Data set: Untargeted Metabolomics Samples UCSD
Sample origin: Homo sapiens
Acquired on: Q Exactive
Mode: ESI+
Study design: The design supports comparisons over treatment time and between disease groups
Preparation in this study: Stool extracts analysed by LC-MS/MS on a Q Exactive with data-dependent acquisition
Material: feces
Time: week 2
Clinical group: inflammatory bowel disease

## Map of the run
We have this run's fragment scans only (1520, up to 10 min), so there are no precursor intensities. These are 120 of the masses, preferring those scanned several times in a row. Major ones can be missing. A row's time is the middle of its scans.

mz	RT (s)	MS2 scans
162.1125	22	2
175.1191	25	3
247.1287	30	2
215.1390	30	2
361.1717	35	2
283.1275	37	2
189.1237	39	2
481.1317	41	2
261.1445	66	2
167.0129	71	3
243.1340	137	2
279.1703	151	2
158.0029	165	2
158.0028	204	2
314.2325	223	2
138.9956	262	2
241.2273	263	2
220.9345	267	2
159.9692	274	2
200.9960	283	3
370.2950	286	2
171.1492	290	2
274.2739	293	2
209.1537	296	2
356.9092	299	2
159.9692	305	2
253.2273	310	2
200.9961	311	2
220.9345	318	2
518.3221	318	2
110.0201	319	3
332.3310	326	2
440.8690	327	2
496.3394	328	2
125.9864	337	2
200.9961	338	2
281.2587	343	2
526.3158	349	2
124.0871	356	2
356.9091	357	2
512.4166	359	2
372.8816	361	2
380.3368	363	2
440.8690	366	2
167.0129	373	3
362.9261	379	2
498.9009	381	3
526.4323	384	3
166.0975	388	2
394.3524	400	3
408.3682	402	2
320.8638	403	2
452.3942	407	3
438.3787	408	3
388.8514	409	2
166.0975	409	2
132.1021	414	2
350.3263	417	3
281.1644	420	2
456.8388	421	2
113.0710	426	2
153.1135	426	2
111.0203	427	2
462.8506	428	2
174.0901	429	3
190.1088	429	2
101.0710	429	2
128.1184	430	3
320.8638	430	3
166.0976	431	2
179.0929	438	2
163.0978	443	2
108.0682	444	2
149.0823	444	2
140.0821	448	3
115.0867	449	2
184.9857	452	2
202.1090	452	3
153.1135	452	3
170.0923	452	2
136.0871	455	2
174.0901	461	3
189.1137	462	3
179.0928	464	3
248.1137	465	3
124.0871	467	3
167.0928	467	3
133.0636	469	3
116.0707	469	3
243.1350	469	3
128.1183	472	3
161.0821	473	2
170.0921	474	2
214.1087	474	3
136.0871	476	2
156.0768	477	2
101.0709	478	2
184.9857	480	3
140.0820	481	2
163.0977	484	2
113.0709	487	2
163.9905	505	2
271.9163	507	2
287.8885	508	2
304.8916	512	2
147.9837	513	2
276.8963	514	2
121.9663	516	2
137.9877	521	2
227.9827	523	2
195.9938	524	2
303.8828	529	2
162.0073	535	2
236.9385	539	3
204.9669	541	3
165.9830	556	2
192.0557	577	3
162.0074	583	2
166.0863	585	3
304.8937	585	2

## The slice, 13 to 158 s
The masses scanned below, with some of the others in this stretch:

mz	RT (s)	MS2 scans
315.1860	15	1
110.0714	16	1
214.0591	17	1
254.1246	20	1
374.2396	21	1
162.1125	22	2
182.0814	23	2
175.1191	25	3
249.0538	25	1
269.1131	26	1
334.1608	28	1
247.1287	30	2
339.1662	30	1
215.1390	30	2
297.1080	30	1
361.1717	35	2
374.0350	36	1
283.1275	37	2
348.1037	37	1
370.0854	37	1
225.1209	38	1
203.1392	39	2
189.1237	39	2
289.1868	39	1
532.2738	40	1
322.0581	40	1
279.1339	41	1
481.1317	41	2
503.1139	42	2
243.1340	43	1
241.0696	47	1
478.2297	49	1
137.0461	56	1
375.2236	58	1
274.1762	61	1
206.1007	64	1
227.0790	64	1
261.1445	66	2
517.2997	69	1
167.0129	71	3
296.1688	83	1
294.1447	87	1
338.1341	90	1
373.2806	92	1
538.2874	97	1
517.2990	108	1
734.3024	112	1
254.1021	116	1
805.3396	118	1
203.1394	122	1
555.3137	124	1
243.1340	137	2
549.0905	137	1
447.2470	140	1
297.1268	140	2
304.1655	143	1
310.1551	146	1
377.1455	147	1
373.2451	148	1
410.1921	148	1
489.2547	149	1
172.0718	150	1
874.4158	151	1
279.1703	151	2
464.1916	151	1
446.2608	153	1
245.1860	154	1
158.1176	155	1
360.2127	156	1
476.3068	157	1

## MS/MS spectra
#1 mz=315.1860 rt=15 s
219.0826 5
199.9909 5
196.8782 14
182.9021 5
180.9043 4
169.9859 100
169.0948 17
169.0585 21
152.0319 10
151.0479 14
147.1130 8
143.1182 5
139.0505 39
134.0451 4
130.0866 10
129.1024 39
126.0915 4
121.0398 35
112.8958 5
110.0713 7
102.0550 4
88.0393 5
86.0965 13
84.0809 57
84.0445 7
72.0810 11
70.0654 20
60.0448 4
Small ions: 147.1130 C6H15N2O2+, 139.0505 C6H7N2O2+, 130.0866 C6H12NO2+, 129.1024 C6H13N2O+, 110.0713 C5H8N3+, 86.0965 C5H12N+, 84.0809 C5H10N+, 84.0445 C4H6NO+, 72.0810 C4H10N+, 70.0654 C4H8N+. Possible markers: 84.0809 (lysine or pipecolate immonium), 70.0654 (proline immonium).

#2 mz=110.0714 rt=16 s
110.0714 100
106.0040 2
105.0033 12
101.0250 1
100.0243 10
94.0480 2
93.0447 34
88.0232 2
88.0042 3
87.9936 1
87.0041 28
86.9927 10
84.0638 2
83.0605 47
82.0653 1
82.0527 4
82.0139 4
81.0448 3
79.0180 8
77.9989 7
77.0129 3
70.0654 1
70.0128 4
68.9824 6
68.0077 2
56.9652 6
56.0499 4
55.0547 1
Tentative composition C5H8N3+.

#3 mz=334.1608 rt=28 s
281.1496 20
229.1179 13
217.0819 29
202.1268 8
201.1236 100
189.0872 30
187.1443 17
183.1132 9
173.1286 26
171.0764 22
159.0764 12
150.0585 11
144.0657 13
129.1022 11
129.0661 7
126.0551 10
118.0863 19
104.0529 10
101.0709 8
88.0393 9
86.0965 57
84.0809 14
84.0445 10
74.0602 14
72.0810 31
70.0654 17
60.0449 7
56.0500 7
Likely formula C13H23N3O7 ([M+H]+, ion C13H24N3O7+). Estimated probability 0.97.
Assigned peaks: 229.1179: C10H17N2O4+ (C3H7NO3 lost); 217.0819: C8H13N2O5+ (C5H11NO2 lost); 201.1236: C9H17N2O3+ (C4H7NO4 lost); 189.0872: C7H13N2O4+ (C6H11NO3 lost); 187.1443: C9H19N2O2+ (C4H5NO5 lost); 183.1132: C9H15N2O2+ (C4H9NO5 lost); 173.1286: C8H17N2O2+ (C5H7NO5 lost); 171.0764: C7H11N2O3+ (C6H13NO4 lost); 159.0764: C6H11N2O3+ (C7H13NO4 lost); 144.0657: C6H10NO3+ (C7H14N2O4 lost); 129.1022: C6H13N2O+; 129.0661: C5H9N2O2+; 126.0551: C6H8NO2+; 118.0863: C5H12NO2+; 101.0709: C4H9N2O+; 88.0393: C3H6NO2+; 86.0965: C5H12N+; 84.0809: C5H10N+; 84.0445: C4H6NO+; 74.0602: C3H8NO+; 72.0810: C4H10N+; 70.0654: C4H8N+; 60.0449: C2H6NO+; 56.0500: C3H6N+

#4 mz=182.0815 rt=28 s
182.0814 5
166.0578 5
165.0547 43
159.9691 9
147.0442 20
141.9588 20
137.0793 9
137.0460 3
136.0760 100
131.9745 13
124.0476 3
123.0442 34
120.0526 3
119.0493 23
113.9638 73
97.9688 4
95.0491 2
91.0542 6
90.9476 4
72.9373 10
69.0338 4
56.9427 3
The ion is C9H12NO3+. Possibly formed in the source. Estimated probability 1.00.
Assigned peaks: 182.0814: C9H12NO3+ precursor; 165.0547: C9H9O3+ (NH3 lost); 147.0442: C9H7O2+ (H2O + NH3 lost); 136.0760: C8H10NO+ (CH2O2 lost); 123.0442: C7H7O2+ (C2H5NO lost); 119.0493: C8H7O+ (CH5NO2 lost); 91.0542: C7H7+ (C2H5NO3 lost); 69.0338: C4H5O+ (C5H7NO2 lost)

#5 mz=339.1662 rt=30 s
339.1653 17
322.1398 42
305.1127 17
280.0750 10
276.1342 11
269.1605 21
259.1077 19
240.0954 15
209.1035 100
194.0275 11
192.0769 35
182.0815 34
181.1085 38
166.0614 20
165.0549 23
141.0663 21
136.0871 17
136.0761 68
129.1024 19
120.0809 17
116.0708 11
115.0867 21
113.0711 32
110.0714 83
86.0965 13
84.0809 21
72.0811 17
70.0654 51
Likely formula C15H22N4O5 ([M+H]+, ion C15H23N4O5+). Estimated probability 0.85.
Ranked candidates for C15H22N4O5 [M+H]+: NC(=O)NCCCC(N)C(=O)NC(Cc1ccc(O)cc1)C(=O)O (in silico), p=0.16; something else, p=0.84
Assigned peaks: 339.1653: C15H23N4O5+ precursor; 322.1398: C15H20N3O5+ (NH3 lost); 276.1342: C14H18N3O3+ (CH5NO2 lost); 269.1605: C12H21N4O3+ (C3H2O2 lost); 259.1077: C14H15N2O3+; 209.1035: C9H13N4O2+ (C6H10O3 lost); 192.0769: C9H10N3O2+ (C6H13NO3 lost); 182.0815: C9H12NO3+ (C6H11N3O2 lost); 181.1085: C8H13N4O+ (C7H10O4 lost); 166.0614: C7H8N3O2+ (C8H15NO3 lost); 165.0549: C9H9O3+ (C6H14N4O2 lost); 141.0663: C6H9N2O2+ (C9H14N2O3 lost); 136.0871: C7H10N3+; 136.0761: C8H10NO+; 129.1024: C6H13N2O+; 120.0809: C8H10N+; 116.0708: C5H10NO2+; 115.0867: C5H11N2O+; 113.0711: C5H9N2O+; 110.0714: C5H8N3+; 86.0965: C5H12N+; 84.0809: C5H10N+; 72.0811: C4H10N+; 70.0654: C4H8N+

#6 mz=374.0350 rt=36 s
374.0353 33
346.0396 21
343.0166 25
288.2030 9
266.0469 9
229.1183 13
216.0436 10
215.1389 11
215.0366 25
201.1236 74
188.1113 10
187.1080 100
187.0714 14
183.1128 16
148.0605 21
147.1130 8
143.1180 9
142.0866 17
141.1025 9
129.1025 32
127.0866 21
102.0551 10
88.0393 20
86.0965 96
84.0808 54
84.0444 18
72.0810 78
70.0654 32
Mass differences fit CO to 346.0396. Small ions: 148.0605 C5H10NO4+, 147.1130 C6H15N2O2+, 143.1180 C7H15N2O+, 142.0866 C7H12NO2+, 141.1025 C7H13N2O+, 129.1025 C6H13N2O+, 127.0866 C6H11N2O+, 102.0551 C4H8NO2+, 88.0393 C3H6NO2+, 86.0965 C5H12N+, 84.0808 C5H10N+, 84.0444 C4H6NO+, 72.0810 C4H10N+, 70.0654 C4H8N+. Possible markers: 86.0965 (leucine or isoleucine immonium), 84.0808 (lysine or pipecolate immonium), 84.0444 (glutamate or glutamine fragment).

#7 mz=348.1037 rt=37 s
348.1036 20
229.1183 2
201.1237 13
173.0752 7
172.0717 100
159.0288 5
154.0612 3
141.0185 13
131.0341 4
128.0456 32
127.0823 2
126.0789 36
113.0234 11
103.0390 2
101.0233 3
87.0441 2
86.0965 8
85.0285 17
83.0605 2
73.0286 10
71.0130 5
Likely Cc1ncc([N+](=O)[O-])n1CCOC1OC(C(=O)O)C(O)C(O)C1O or a close isomer (C12H17N3O9, [M+H]+). Estimated probability 0.78.
Assigned peaks: 348.1036: C12H18N3O9+ precursor; 201.1237: C9H17N2O3+ (C3HNO6 lost); 172.0717: C6H10N3O3+ (C6H8O6 lost); 159.0288: C6H7O5+ (C6H11N3O4 lost); 141.0185: C6H5O4+; 131.0341: C5H7O4+; 128.0456: C4H6N3O2+; 113.0234: C5H5O3+; 86.0965: C5H12N+; 85.0285: C4H5O2+; 73.0286: C3H5O2+; 71.0130: C3H3O2+

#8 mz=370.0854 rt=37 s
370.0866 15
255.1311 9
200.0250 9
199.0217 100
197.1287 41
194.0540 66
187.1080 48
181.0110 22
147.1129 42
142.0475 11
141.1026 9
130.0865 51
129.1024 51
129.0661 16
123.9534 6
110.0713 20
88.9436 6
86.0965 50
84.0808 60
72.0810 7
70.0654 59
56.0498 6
Elutes with scan 7, and together they fit one molecule, C12H17N3O9, as [M+H]+ there and [M+Na]+ here. So this ion is probably C12H17N3NaO9+.
Ranked candidates for C12H17N3O9 [M+Na]+: Cc1ncc([N+](=O)[O-])n1CCOC1OC(C(=O)O)C(O)C(O)C1O, p=0.48; CCn1c([N+](=O)[O-])cnc1COC1OC(C(=O)O)C(O)C(O)C1O, p=0.04; something else, p=0.48
Assigned peaks: 370.0866: C12H17N3NaO9+ precursor; 199.0217: C6H8NaO6+ (C6H9N3O3 lost); 194.0540: C6H9N3NaO3+ (C6H8O6 lost); 187.1080: C8H15N2O3+ (C4H2NNaO6 lost); 181.0110: C6H6NaO5+ (C6H11N3O4 lost); 147.1129: C6H15N2O2+; 142.0475: C4H9NNaO3+; 141.1026: C7H13N2O+; 130.0865: C6H12NO2+; 129.1024: C6H13N2O+; 129.0661: C5H9N2O2+; 110.0713: C5H8N3+; 86.0965: C5H12N+; 84.0808: C5H10N+; 72.0810: C4H10N+; 70.0654: C4H8N+; 56.0498: C3H6N+

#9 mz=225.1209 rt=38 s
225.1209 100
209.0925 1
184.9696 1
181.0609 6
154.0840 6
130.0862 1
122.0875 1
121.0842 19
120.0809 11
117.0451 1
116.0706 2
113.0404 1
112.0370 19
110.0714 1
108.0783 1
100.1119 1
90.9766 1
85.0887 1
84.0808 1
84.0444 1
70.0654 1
Likely formula C9H18N2O3 ([M+Na]+, ion C9H18N2NaO3+). A better scan would help confirm this. Estimated probability 0.92.
Ranked candidates for C9H18N2O3 [M+Na]+: Ala-Leu, CC(C)CC(NC(=O)C(C)N)C(=O)O, p=0.29; Leu-ala, CC(C)CC(N)C(=O)NC(C)C(=O)O, p=0.13; Ala-Ile, CCC(C)C(NC(=O)C(C)N)C(=O)O, p=0.12; something else, p=0.46
Assigned peaks: 225.1209: C9H18N2NaO3+ precursor; 154.0840: C6H13NNaO2+ (C3H5NO lost); 120.0809: C8H10N+; 116.0706: C5H10NO2+ (C4H8NNaO lost); 112.0370: C3H7NNaO2+ (C6H11NO lost); 84.0808: C5H10N+ (C4H8NNaO3 lost); 70.0654: C4H8N+ (C5H10NNaO3 lost)

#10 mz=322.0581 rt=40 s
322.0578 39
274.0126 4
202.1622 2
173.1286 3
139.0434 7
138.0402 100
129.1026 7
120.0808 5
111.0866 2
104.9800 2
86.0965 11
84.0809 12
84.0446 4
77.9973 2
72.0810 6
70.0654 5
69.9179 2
Likely formula C10H13N5O4S ([M+Na]+, ion C10H13N5NaO4S+). This ion alone may not settle the call. Estimated probability 0.73.
Assigned peaks: 322.0578: C10H13N5NaO4S+ precursor; 120.0808: C8H10N+; 84.0809: C5H10N+; 84.0446: C4H6NO+; 72.0810: C4H10N+; 70.0654: C4H8N+

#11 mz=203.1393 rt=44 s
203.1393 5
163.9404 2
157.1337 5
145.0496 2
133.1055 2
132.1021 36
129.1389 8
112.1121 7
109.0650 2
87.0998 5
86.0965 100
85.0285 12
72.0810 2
Comes out with scan 9, and together they fit one molecule, C9H18N2O3, as [M+Na]+ there and [M+H]+ here. Tentatively Ala-Leu, CC(C)CC(NC(=O)C(C)N)C(=O)O or a related isomer (C9H18N2O3, [M+H]+). Estimated probability 0.63. Class: Carboxylic acids and derivatives.
Assigned peaks: 203.1393: C9H19N2O3+ precursor; 157.1337: C8H17N2O+ (CH2O2 lost); 132.1021: C6H14NO2+ (C3H5NO lost); 129.1389: C7H17N2+ (C2H2O3 lost); 112.1121: C7H14N+ (C2H5NO3 lost); 86.0965: C5H12N+ (C4H7NO3 lost); 85.0285: C4H5O2+ (C5H14N2O lost)

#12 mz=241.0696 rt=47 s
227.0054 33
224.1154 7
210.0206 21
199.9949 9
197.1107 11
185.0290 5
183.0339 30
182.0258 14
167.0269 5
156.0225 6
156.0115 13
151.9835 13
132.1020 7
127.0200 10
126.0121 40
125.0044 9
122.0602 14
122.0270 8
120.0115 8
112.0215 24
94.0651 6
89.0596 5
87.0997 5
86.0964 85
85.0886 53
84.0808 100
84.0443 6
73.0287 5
Tentative composition C10H10N4NaO2+. This ion alone may not settle the call. Some main peaks are unassigned, so the spectrum may be mixed.

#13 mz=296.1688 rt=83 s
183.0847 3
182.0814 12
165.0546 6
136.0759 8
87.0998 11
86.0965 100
Tentatively H-Leu-Tyr-OH, CC(C)CC(N)C(=O)NC(Cc1ccc(O)cc1)C(=O)O or a related isomer (C15H22N2O4, [M+H]+). What was isolated is the M+1 isotope of that ion. Estimated probability 0.53.

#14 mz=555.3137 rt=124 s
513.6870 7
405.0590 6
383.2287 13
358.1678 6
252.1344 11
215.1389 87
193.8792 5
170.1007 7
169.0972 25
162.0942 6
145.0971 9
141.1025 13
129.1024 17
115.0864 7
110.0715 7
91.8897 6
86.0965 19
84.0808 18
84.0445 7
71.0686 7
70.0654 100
Small ions: 169.0972 C8H13N2O2+, 145.0971 C6H13N2O2+, 141.1025 C7H13N2O+, 129.1024 C6H13N2O+, 115.0864 C5H11N2O+, 110.0715 C5H8N3+, 86.0965 C5H12N+, 84.0808 C5H10N+, 84.0445 C4H6NO+, 70.0654 C4H8N+. Possible markers: 86.0965 (leucine or isoleucine immonium), 84.0808 (lysine or pipecolate immonium), 70.0654 (proline immonium). Formula candidates: C25H43N6O8+, score 0.30.

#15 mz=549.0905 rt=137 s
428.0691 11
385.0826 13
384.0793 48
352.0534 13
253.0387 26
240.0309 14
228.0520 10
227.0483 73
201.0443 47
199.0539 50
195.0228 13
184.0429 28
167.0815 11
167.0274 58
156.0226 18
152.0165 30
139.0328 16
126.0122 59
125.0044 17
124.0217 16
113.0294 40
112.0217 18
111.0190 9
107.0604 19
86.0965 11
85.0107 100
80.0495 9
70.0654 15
Small ions: 167.0815 C8H11N2O2+, 111.0190 C4H3N2O2+, 107.0604 C6H7N2+, 86.0965 C5H12N+, 80.0495 C5H6N+, 70.0654 C4H8N+.

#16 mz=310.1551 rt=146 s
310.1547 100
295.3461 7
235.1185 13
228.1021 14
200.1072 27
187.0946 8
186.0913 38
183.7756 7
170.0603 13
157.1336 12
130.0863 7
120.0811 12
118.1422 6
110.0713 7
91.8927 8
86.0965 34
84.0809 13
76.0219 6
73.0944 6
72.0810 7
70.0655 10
Tentative composition C18H20N3O2+. Estimated probability 0.56.
Ranked candidates for C18H19N3O2 [M+H]+: Cc1nccn1CC1CCc2c(c3cccc(O)c3n2C)C1=O, p=0.29; Cc1nccn1CC1CCc2c(c3cc(O)ccc3n2C)C1=O, p=0.10; Cc1nccn1CC1CCc2c(c3ccc(O)cc3n2C)C1=O, p=0.07; something else, p=0.54
Assigned peaks: 310.1547: C18H20N3O2+ precursor; 228.1021: C14H14NO2+ (C4H6N2 lost); 200.1072: C13H14NO+ (C5H6N2O lost); 186.0913: C12H12NO+ (C6H8N2O lost); 170.0603: C11H8NO+ (C7H12N2O lost); 130.0863: C6H12NO2+ (C12H8N2 lost); 120.0811: C8H10N+ (C10H10N2O2 lost); 110.0713: C5H8N3+; 86.0965: C5H12N+; 84.0809: C5H10N+; 72.0810: C4H10N+; 70.0655: C4H8N+

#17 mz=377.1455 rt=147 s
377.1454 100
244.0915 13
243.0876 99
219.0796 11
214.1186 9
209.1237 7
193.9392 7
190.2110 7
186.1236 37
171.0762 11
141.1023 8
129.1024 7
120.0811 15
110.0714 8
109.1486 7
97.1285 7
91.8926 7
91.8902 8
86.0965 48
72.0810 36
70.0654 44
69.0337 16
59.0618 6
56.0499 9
Tentatively Riboflavin, Cc1cc2nc3c(=O)[nH]c(=O)nc-3n(CC(O)C(O)C(O)CO)c2cc1C (C17H20N4O6, [M+H]+). Estimated probability 0.68. Class: Pteridines and derivatives.
Ranked candidates for C17H20N4O6 [M+H]+: Riboflavin, Cc1cc2nc3c(=O)[nH]c(=O)nc-3n(CC(O)C(O)C(O)CO)c2cc1C, p=0.68; Cc1cccc2c1nc1c(=O)n(C)c(=O)nc-1n2CC(O)C(O)C(O)CO, p=0.06; Cc1cc2nc3[nH]c(=O)n(CC(O)C(O)C(O)CO)c(=O)c3nc2cc1C, p=0.06; Cc1cc2nc(-c3nnco3)c(=O)n(CC(O)C(O)C(O)CO)c2cc1C, p=0.06; something else, p=0.14
Assigned peaks: 377.1454: C17H21N4O6+ precursor; 243.0876: C12H11N4O2+ (C5H10O4 lost); 219.0796: C14H9N3+•; 214.1186: C9H16N3O3+ (C8H5NO3 lost); 186.1236: C8H16N3O2+ (C9H5NO4 lost); 171.0762: C7H11N2O3+; 141.1023: C7H13N2O+; 129.1024: C6H13N2O+; 120.0811: C8H10N+; 110.0714: C5H8N3+; 86.0965: C5H12N+; 72.0810: C4H10N+; 70.0654: C4H8N+; 69.0337: C4H5O+; 56.0499: C3H6N+

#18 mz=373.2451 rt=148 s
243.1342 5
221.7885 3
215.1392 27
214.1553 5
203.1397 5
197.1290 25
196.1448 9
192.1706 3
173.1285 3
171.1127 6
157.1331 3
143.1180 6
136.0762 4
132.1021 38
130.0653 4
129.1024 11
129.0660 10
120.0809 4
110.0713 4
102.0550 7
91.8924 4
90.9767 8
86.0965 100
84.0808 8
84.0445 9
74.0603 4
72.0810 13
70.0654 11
Likely formula C17H32N4O5 ([M+H]+, ion C17H33N4O5+). Estimated probability 0.91.
Ranked candidates for C17H32N4O5 [M+H]+: Gln-Ile-Leu, CCC(C)C(NC(=O)C(N)CCC(N)=O)C(=O)NC(CC(C)C)C(=O)O, p=0.08; Gln-Leu-Ile, CCC(C)C(NC(=O)C(CC(C)C)NC(=O)C(N)CCC(N)=O)C(=O)O, p=0.05; Gln-Leu-Leu, CC(C)CC(NC(=O)C(CC(C)C)NC(=O)C(N)CCC(N)=O)C(=O)O, p=0.05; something else, p=0.82
Assigned peaks: 243.1342: C11H19N2O4+ (C6H14N2O lost); 215.1392: C10H19N2O3+ (C7H14N2O2 lost); 214.1553: C10H20N3O2+ (C7H13NO3 lost); 203.1397: C9H19N2O3+ (C8H14N2O2 lost); 197.1290: C10H17N2O2+ (C7H16N2O3 lost); 196.1448: C10H18N3O+ (C7H15NO4 lost); 171.1127: C8H15N2O2+; 143.1180: C7H15N2O+; 136.0762: C8H10NO+; 132.1021: C6H14NO2+; 129.1024: C6H13N2O+; 129.0660: C5H9N2O2+; 120.0809: C8H10N+; 110.0713: C5H8N3+; 102.0550: C4H8NO2+; 86.0965: C5H12N+; 84.0808: C5H10N+; 84.0445: C4H6NO+; 72.0810: C4H10N+; 70.0654: C4H8N+

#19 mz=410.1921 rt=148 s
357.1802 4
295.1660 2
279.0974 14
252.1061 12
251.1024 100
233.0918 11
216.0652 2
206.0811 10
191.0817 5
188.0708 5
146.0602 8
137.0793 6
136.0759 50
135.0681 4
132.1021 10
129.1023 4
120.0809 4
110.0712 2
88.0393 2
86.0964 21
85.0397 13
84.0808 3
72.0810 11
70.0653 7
Likely formula C19H27N3O7 ([M+H]+, ion C19H28N3O7+). Estimated probability 0.98.
Ranked candidates for C19H27N3O7 [M+H]+: Asp-Tyr-Leu, CC(C)CC(NC(=O)C(Cc1ccc(O)cc1)NC(=O)C(N)CC(=O)O)C(=O)O, p=0.27; Asp-Tyr-Ile, CCC(C)C(NC(=O)C(Cc1ccc(O)cc1)NC(=O)C(N)CC(=O)O)C(=O)O, p=0.17; something else, p=0.56
Assigned peaks: 279.0974: C13H15N2O5+ (C6H13NO2 lost); 251.1024: C12H15N2O4+ (C7H13NO3 lost); 233.0918: C12H13N2O3+ (C7H15NO4 lost); 206.0811: C11H12NO3+; 191.0817: C10H11N2O2+; 188.0708: C11H10NO2+; 146.0602: C9H8NO+; 136.0759: C8H10NO+; 132.1021: C6H14NO2+; 120.0809: C8H10N+; 86.0964: C5H12N+; 85.0397: C3H5N2O+; 72.0810: C4H10N+; 70.0653: C4H8N+

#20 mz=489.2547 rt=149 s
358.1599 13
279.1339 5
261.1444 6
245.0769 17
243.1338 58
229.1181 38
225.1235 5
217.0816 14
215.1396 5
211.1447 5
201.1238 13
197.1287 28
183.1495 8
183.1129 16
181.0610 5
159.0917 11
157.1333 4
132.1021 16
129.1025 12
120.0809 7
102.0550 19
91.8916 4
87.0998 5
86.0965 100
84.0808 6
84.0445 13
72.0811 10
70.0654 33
Likely formula C21H36N4O9 ([M+H]+, ion C21H37N4O9+). Estimated probability 0.88. Class: Polypeptides.
Assigned peaks: 279.1339: C14H19N2O4+; 261.1444: C11H21N2O5+; 245.0769: C9H13N2O6+; 243.1338: C11H19N2O4+; 229.1181: C10H17N2O4+; 225.1235: C11H17N2O3+; 217.0816: C8H13N2O5+; 215.1396: C10H19N2O3+; 211.1447: C11H19N2O2+; 201.1238: C9H17N2O3+; 197.1287: C10H17N2O2+; 183.1495: C10H19N2O+; 183.1129: C9H15N2O2+; 181.0610: C8H9N2O3+; 159.0917: C10H11N2+; 157.1333: C8H17N2O+; 132.1021: C6H14NO2+; 129.1025: C6H13N2O+; 120.0809: C8H10N+; 102.0550: C4H8NO2+; 86.0965: C5H12N+; 84.0808: C5H10N+; 84.0445: C4H6NO+; 72.0811: C4H10N+; 70.0654: C4H8N+

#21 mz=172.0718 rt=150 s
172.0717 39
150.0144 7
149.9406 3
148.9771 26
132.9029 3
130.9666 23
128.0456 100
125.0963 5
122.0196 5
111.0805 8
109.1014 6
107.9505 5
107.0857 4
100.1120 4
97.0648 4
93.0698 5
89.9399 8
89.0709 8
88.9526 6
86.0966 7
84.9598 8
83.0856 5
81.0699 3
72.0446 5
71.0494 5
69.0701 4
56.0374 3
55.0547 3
[M+H]+ of C6H9N3O3, probably Metronidazole, Cc1ncc([N+](=O)[O-])n1CCO. Estimated probability 0.74.
Ranked candidates for C6H9N3O3 [M+H]+: Metronidazole, Cc1ncc([N+](=O)[O-])n1CCO, p=0.74; something else, p=0.26
Assigned peaks: 172.0717: C6H10N3O3+ precursor; 128.0456: C4H6N3O2+ (C2H4O lost); 89.0709: C3H9N2O+ (C3HNO2 lost); 72.0446: C3H6NO+ (C3H4N2O2 lost); 71.0494: C4H7O+ (C2H3N3O2 lost); 69.0701: C5H9+ (CHN3O3 lost)

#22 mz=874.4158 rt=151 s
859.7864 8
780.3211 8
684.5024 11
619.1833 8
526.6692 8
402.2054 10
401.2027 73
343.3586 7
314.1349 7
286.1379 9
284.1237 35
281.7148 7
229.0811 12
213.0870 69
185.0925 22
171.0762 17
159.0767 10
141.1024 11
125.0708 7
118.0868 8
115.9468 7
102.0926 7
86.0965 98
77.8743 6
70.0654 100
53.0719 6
Tentative composition C36H60N9O16+. Estimated probability 0.81.
Assigned peaks: 314.1349: C13H20N3O6+; 284.1237: C12H18N3O5+; 213.0870: C9H13N2O4+; 185.0925: C8H13N2O3+; 171.0762: C7H11N2O3+; 159.0767: C6H11N2O3+; 141.1024: C7H13N2O+; 125.0708: C6H9N2O+; 118.0868: C5H12NO2+; 86.0965: C5H12N+; 70.0654: C4H8N+

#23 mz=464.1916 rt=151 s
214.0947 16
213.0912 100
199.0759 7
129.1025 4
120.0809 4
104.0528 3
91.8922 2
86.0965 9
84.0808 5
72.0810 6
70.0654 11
Small ions: 86.0965 C5H12N+, 72.0810 C4H10N+, 70.0654 C4H8N+.

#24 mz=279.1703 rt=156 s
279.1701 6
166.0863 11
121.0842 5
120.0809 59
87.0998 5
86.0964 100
Tentatively H-Leu-Phe-OH, CC(C)CC(N)C(=O)NC(Cc1ccccc1)C(=O)O or a related isomer (C15H22N2O3, [M+H]+). Estimated probability 0.53.
Assigned peaks: 279.1701: C15H23N2O3+ precursor; 166.0863: C9H12NO2+ (C6H11NO lost); 120.0809: C8H10N+ (C7H13NO3 lost); 86.0964: C5H12N+ (C10H11NO3 lost)

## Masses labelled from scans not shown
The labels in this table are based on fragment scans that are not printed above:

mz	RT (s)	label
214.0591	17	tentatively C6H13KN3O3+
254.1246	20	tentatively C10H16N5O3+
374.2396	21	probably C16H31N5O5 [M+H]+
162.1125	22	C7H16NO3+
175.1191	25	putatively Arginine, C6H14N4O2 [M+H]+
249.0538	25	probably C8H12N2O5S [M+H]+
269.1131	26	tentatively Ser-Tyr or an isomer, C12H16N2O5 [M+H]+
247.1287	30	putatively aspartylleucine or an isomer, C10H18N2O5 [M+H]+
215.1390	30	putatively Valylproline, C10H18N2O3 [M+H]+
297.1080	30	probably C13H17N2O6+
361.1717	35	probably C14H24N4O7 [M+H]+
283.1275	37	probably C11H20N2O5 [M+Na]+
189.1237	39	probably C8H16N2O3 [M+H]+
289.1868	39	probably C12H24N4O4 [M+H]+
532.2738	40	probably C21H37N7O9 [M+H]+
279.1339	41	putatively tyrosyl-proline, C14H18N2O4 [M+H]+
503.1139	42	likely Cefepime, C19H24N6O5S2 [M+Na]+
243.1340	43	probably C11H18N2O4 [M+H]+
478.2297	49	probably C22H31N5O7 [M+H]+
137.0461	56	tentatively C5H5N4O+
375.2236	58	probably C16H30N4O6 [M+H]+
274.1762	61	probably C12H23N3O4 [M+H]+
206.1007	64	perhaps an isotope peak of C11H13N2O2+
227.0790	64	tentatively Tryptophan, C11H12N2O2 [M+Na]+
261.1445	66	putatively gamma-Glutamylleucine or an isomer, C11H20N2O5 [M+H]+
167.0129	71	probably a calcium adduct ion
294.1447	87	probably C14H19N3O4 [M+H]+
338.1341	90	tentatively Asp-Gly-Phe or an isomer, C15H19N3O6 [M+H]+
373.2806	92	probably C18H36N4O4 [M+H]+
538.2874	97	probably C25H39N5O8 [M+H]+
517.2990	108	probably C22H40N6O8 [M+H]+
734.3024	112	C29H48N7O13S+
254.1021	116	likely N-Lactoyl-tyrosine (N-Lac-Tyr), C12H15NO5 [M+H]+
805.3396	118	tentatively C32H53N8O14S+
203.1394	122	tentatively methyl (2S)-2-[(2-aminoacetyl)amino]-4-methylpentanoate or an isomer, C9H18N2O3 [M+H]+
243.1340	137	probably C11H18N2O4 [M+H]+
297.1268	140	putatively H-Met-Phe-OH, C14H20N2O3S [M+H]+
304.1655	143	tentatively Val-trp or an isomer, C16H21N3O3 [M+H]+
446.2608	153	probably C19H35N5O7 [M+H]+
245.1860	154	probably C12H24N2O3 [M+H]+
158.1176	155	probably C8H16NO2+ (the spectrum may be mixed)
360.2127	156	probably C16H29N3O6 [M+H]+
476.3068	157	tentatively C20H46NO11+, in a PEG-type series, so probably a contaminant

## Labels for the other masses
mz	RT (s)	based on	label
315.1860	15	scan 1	unassigned
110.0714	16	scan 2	tentatively C5H8N3+
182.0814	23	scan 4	C9H12NO3+
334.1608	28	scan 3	probably C13H23N3O7 [M+H]+
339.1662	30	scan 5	probably C15H22N4O5 [M+H]+
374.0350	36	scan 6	unassigned
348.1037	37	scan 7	likely Cc1ncc([N+](=O)[O-])n1CCOC1OC(C(=O)O)C(O)C(O)C1O or an isomer, C12H17N3O9 [M+H]+
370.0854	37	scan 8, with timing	probably [M+Na]+ of the molecule that gives 348.1037 (C12H17N3O9)
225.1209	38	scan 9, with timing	probably [M+Na]+ of the molecule that gives 203.1392 (tentatively Ala-Leu or an isomer)
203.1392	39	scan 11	tentatively Ala-Leu or an isomer, C9H18N2O3 [M+H]+
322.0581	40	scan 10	probably C10H13N5O4S [M+Na]+
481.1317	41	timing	probably [M+H]+ of the molecule that gives 503.1139 (likely Cefepime)
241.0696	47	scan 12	tentatively C10H10N4NaO2+ (the spectrum may be mixed)
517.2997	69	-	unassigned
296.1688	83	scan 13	perhaps an isotope peak of C15H23N2O4+
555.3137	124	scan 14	unassigned
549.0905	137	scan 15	unassigned
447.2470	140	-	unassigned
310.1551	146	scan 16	tentatively C18H20N3O2+
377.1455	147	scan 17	tentatively Riboflavin, C17H20N4O6 [M+H]+
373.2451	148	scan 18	probably C17H32N4O5 [M+H]+
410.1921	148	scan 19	probably C19H27N3O7 [M+H]+
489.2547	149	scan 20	probably C21H36N4O9 [M+H]+
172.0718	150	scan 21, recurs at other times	likely Metronidazole, C6H9N3O3 [M+H]+ (perhaps background, or a peak's tail)
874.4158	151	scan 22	tentatively C36H60N9O16+
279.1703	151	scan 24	tentatively H-Leu-Phe-OH or an isomer, C15H22N2O3 [M+H]+
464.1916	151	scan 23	unassigned

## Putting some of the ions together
- At 37 s, 2 masses probably come from one molecule, likely Cc1ncc([N+](=O)[O-])n1CCOC1OC(C(=O)O)C(O)C(O)C1O or an isomer (C12H17N3O9): 348.1037 [M+H]+ and 370.0854 [M+Na]+.
- At 39 s, 2 masses probably come from one molecule, tentatively Ala-Leu or an isomer (C9H18N2O3): 203.1392 [M+H]+ and 225.1209 [M+Na]+.
- At 42 s, 2 masses probably come from one molecule, likely Cefepime (C19H24N6O5S2): 503.1139 [M+Na]+ and 481.1317 [M+H]+.